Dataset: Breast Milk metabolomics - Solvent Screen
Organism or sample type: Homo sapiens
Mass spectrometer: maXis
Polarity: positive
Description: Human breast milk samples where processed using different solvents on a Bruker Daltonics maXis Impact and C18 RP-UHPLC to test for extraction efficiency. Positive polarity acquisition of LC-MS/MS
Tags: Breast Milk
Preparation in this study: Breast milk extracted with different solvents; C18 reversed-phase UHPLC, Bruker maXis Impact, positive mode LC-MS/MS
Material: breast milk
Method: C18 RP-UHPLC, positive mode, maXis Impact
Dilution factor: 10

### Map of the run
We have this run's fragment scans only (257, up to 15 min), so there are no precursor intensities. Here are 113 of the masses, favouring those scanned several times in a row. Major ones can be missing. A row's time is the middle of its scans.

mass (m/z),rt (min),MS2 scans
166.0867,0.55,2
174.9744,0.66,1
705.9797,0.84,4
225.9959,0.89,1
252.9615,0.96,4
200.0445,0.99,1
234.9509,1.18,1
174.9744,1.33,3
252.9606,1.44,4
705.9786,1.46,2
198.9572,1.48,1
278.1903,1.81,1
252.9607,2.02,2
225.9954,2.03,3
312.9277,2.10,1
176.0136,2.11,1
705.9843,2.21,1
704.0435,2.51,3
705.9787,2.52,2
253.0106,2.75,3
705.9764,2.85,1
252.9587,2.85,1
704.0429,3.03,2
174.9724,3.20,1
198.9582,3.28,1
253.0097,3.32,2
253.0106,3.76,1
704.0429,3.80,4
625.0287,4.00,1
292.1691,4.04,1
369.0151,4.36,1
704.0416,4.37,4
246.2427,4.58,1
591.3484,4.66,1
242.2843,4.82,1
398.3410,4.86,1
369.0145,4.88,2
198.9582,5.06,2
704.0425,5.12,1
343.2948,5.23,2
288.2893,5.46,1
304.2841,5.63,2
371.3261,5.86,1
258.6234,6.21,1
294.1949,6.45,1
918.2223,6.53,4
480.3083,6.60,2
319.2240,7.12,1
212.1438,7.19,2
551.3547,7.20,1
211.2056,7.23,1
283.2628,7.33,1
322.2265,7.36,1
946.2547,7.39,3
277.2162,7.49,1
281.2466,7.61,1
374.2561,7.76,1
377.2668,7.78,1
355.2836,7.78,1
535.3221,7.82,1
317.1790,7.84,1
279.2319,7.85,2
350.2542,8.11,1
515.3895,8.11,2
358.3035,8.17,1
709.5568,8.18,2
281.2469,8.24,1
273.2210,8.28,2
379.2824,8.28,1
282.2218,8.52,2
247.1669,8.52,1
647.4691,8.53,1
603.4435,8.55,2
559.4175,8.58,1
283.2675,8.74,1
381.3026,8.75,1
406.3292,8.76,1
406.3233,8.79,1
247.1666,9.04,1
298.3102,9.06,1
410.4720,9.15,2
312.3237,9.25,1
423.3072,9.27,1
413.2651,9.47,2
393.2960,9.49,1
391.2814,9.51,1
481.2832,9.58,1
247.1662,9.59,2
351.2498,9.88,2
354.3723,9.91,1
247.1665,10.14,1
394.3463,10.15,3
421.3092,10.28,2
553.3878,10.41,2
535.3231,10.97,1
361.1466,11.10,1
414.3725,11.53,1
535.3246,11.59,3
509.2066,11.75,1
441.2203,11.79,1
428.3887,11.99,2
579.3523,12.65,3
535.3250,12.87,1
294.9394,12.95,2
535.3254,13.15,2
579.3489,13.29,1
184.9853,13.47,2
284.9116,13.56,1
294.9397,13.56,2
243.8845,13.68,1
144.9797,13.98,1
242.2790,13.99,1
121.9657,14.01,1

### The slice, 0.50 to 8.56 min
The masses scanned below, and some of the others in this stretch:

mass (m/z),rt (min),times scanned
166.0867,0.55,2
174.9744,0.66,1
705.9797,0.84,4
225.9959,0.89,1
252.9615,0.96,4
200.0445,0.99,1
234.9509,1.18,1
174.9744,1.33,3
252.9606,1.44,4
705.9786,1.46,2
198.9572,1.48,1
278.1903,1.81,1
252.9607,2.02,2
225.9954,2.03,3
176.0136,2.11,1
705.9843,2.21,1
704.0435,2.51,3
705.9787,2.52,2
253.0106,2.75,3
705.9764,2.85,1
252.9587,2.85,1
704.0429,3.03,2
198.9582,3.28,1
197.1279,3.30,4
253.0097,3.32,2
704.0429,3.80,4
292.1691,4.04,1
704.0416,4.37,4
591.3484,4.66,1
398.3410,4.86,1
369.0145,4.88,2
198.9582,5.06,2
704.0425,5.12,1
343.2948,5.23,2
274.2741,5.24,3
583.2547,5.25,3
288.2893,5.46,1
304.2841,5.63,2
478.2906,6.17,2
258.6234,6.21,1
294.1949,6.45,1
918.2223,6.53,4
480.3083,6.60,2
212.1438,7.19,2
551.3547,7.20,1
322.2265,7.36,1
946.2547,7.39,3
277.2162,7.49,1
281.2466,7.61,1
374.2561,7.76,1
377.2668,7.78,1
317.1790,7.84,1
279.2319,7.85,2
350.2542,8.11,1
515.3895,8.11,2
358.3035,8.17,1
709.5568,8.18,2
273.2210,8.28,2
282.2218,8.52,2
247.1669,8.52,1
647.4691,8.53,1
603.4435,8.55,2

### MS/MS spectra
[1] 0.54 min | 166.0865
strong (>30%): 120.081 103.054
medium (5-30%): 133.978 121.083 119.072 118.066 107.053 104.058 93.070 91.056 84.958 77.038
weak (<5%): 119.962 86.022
Precursor loses CH2O2 to 120.081. Candidate ion formulas, none certain: C9H12NO2+, score 0.81. The first would be C9H11NO2 as [M+H]+. Assuming C9H12NO2+: peaks explained: 120.081 C8H10N+, 118.066 C8H8N+, 103.054 C8H7+, 93.070 C7H9+, 77.038 C6H5+. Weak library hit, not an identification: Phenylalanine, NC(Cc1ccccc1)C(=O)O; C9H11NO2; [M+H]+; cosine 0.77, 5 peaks.

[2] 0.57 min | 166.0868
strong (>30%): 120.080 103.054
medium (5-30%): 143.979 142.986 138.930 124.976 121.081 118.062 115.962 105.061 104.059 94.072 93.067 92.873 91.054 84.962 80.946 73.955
Precursor loses CH2O2 to 120.080. Candidate ion formulas, none certain: C9H12NO2+, score 0.27. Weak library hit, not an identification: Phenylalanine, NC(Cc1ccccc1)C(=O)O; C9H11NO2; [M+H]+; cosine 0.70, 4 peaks.

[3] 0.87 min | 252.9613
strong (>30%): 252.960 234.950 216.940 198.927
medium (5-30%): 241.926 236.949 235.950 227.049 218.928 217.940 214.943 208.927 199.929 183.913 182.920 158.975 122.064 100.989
Likely inorganic or metal-containing ion. A better scan would help confirm this.

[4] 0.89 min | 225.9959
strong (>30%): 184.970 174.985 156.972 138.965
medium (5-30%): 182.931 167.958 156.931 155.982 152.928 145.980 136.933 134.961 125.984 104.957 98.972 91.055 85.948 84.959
No formula scored well. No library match.

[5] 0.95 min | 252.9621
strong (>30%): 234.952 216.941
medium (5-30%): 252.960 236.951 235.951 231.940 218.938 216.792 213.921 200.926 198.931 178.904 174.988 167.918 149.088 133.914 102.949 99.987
Likely inorganic or metal-containing ion.

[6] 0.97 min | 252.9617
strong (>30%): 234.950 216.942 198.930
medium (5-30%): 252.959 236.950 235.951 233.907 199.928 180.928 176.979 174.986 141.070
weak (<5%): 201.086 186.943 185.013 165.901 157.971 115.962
Likely inorganic or metal-containing ion.

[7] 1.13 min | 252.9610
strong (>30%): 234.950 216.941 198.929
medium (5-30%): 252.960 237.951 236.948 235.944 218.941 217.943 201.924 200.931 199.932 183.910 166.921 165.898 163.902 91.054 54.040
Likely inorganic or metal-containing ion. A better scan would help confirm this.

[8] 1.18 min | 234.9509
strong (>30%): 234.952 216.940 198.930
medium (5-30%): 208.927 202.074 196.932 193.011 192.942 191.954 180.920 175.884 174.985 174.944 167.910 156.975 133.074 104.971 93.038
Precursor loses H2O to 216.940, 2 H2O to 198.930, 3 H2O to 180.920. No formula scored well. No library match.

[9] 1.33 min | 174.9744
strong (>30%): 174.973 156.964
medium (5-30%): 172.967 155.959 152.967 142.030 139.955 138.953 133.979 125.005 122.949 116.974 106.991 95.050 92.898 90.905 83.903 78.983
Precursor loses H2O to 156.964, 2 H2O to 138.953. No formula scored well. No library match.

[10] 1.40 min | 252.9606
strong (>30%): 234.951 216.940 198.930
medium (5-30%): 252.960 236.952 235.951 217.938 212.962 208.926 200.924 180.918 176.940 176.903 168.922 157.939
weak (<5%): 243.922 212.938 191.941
Likely inorganic or metal-containing ion. A better scan would help confirm this.

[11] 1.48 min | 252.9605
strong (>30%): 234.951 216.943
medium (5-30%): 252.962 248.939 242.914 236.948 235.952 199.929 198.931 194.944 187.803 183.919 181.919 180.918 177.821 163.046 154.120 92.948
Likely inorganic or metal-containing ion. A better scan would help confirm this.

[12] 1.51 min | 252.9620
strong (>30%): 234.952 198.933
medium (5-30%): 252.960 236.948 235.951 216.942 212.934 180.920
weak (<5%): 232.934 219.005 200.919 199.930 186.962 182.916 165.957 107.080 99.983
Likely inorganic or metal-containing ion. A better scan would help confirm this.

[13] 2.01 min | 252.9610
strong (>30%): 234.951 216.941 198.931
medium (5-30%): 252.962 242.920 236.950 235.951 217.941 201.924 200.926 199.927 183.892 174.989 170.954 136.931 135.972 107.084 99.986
Likely inorganic or metal-containing ion.

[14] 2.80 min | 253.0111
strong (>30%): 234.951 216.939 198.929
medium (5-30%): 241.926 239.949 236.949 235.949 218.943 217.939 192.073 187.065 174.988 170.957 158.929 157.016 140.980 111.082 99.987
No formula scored well. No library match.

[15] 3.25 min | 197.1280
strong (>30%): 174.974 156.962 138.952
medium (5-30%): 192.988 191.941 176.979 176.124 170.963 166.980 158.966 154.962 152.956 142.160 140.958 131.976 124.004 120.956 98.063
No formula scored well. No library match.

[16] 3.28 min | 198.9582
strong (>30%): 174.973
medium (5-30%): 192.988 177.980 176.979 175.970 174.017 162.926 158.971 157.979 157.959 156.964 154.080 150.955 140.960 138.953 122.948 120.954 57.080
Precursor loses CH4S to 150.955. No formula scored well. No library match.

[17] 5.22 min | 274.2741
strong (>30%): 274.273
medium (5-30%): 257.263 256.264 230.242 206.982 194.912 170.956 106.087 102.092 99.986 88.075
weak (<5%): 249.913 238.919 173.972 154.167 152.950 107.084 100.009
Ion formula probably C16H36NO2+.

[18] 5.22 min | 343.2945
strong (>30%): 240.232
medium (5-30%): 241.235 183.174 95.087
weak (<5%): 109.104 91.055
The ion is C19H39N2O3+. A better scan would help confirm this.
Peaks: 240.232 C15H30NO+ (loss of C4H9NO2); 183.174 C12H23O+ (loss of C7H16N2O2); 91.055 C7H7+

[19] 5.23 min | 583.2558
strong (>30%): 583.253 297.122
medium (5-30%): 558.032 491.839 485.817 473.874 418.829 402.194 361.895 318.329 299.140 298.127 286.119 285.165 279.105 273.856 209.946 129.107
Ion formula probably C33H35N4O6+.

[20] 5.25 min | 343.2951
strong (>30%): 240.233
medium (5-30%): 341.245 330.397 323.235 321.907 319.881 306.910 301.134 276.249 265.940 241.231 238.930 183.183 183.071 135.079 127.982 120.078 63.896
Ion formula probably C19H39N2O3+. Class: Carboxylic acids and derivatives.
Peaks: 240.233 C15H30NO+ (loss of C4H9NO2); 135.079 C9H11O+

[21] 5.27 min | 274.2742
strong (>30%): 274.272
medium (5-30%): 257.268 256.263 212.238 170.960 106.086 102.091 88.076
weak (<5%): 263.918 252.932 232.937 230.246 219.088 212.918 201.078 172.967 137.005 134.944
The ion is C16H36NO2+.

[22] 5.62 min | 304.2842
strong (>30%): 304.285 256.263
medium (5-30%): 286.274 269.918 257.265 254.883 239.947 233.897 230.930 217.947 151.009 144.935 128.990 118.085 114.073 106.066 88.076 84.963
Ion formula probably C17H38NO3+.
Peaks: 304.285 precursor; 286.274 C17H36NO2+ (loss of H2O); 256.263 C16H34NO+ (loss of CH4O2); 118.085 C5H12NO2+ (loss of C12H26O); 88.076 C4H10NO+

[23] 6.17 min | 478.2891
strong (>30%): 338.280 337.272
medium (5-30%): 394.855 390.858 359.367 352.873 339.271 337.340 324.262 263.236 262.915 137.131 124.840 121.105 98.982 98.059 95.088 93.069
A weak lead: LPE 18:2, C23H44NO7P, [M+H]+.
Peaks: 338.280 C17H41NO3P+ (loss of C6H4O4); 337.272 C21H37O3+ (loss of C2H8NO4P); 263.236 C18H31O+; 137.131 C10H17+; 98.059 C5H8NO+; 93.069 C7H9+

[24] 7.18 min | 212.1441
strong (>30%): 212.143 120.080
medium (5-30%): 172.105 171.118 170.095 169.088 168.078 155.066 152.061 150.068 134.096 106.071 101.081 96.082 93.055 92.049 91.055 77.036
Likely formula C15H17N ([M+H]+, ion C15H18N+).
Structure candidates, most likely first: N-phenyl-4-propan-2-ylaniline, CC(C)c1ccc(Nc2ccccc2)cc1 as [M+H]+ (0.22); benzyl-dimethyl-phenylazanium, C[N+](C)(Cc1ccccc1)c1ccccc1 as [M]+ (0.05); something else (0.73)
Peaks: 212.143 precursor; 170.095 C12H12N+ (loss of C3H6); 134.096 C9H12N+ (loss of C6H6); 120.080 C8H10N+ (loss of C7H8); 92.049 C6H6N+ (loss of C9H12); 91.055 C7H7+ (loss of C8H11N)

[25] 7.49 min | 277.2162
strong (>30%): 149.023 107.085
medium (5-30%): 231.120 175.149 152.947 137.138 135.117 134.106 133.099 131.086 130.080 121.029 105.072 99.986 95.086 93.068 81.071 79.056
Ion formula probably C18H29O2+. Much of the strong signal is not assigned to this ion.

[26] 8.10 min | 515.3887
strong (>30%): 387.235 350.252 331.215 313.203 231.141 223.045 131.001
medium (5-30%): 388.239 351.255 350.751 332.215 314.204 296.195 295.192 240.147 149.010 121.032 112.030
No formula scored well. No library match.

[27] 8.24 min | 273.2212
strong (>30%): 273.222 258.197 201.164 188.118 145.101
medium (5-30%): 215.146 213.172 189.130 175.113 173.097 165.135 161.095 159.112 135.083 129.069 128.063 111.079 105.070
Ion formula probably C19H29O+.
Peaks: 273.222 precursor; 201.164 C15H21+ (loss of C4H8O); 175.113 C12H15O+ (loss of C7H14); 173.097 C12H13O+ (loss of C7H16); 161.095 C11H13O+ (loss of C8H16); 145.101 C11H13+ (loss of C8H16O); 129.069 C10H9+ (loss of C9H20O); 111.079 C7H11O+ (loss of C12H18); 105.070 C8H9+ (loss of C11H20O)

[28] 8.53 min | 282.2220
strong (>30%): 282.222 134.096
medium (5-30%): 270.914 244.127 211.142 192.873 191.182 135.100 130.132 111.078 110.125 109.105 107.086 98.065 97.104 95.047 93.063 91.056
Ion formula probably C20H28N+.

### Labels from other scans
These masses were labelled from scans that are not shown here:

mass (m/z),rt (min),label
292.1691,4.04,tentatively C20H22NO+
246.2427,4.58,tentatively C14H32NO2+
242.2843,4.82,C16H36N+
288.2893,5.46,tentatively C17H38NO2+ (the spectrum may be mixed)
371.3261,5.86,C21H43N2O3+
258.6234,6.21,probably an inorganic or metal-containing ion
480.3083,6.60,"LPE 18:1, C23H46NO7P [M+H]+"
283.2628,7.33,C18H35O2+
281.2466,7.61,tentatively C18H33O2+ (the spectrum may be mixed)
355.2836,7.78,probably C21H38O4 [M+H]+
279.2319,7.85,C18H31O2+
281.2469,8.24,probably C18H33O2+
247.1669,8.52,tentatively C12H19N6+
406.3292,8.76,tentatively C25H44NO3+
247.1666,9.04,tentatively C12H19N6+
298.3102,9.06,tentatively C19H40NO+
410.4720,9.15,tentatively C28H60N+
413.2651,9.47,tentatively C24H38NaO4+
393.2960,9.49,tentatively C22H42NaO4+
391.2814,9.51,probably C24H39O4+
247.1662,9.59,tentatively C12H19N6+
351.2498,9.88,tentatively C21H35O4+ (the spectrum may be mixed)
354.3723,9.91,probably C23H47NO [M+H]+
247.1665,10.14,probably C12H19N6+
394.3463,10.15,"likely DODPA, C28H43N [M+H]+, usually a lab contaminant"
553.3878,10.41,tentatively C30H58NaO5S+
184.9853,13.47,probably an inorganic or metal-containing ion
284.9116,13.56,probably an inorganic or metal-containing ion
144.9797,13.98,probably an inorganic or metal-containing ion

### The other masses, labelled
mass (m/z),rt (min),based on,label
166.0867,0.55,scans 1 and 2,no label
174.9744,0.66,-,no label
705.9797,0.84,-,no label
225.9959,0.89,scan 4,no label
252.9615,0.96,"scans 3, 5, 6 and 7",probably an inorganic or metal-containing ion
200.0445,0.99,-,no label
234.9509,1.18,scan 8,no label
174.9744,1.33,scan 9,no label
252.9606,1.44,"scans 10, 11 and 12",probably an inorganic or metal-containing ion
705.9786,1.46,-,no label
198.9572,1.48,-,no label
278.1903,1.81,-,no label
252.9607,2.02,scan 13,probably an inorganic or metal-containing ion
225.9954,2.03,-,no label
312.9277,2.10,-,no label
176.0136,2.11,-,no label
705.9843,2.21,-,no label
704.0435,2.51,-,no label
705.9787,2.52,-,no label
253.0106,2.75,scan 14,no label
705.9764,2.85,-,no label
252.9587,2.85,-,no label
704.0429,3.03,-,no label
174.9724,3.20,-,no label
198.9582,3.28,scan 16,no label
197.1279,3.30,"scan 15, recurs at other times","no label (perhaps background, or a peak's tail)"
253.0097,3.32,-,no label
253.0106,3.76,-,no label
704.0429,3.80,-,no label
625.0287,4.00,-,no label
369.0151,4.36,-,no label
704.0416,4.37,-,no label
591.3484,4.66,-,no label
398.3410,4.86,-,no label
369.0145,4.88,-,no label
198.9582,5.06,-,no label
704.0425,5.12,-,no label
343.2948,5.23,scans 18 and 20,probably C19H39N2O3+
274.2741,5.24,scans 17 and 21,tentatively C16H36NO2+
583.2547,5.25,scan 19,tentatively C33H35N4O6+
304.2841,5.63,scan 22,tentatively C17H38NO3+
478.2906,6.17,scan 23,"tentatively LPE 18:2, C23H44NO7P [M+H]+"
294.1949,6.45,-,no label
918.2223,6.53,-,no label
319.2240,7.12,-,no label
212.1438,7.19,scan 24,probably C15H17N [M+H]+
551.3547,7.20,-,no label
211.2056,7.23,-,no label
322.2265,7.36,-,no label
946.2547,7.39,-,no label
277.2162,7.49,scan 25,tentatively C18H29O2+ (the spectrum may be mixed)
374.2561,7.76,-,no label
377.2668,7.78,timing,probably [M+Na]+ of the molecule that gives 355.2836 (C21H38O4)
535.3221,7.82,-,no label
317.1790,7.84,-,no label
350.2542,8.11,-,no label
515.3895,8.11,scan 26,no label
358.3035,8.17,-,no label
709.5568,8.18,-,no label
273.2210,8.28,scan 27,tentatively C19H29O+
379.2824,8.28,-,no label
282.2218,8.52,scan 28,tentatively C20H28N+
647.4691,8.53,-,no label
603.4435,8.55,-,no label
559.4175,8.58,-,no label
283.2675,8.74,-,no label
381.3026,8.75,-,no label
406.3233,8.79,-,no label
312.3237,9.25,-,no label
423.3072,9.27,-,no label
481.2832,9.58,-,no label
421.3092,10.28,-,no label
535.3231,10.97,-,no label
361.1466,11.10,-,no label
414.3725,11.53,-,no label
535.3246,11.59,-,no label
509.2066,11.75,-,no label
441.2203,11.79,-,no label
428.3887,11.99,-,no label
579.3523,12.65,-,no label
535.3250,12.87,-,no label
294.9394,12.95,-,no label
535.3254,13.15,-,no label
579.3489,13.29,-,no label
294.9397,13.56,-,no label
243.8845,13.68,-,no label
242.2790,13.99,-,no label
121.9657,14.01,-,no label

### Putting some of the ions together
- At 7.78 min, 2 masses probably come from one molecule, C21H38O4: 355.2836 [M+H]+ and 377.2668 [M+Na]+.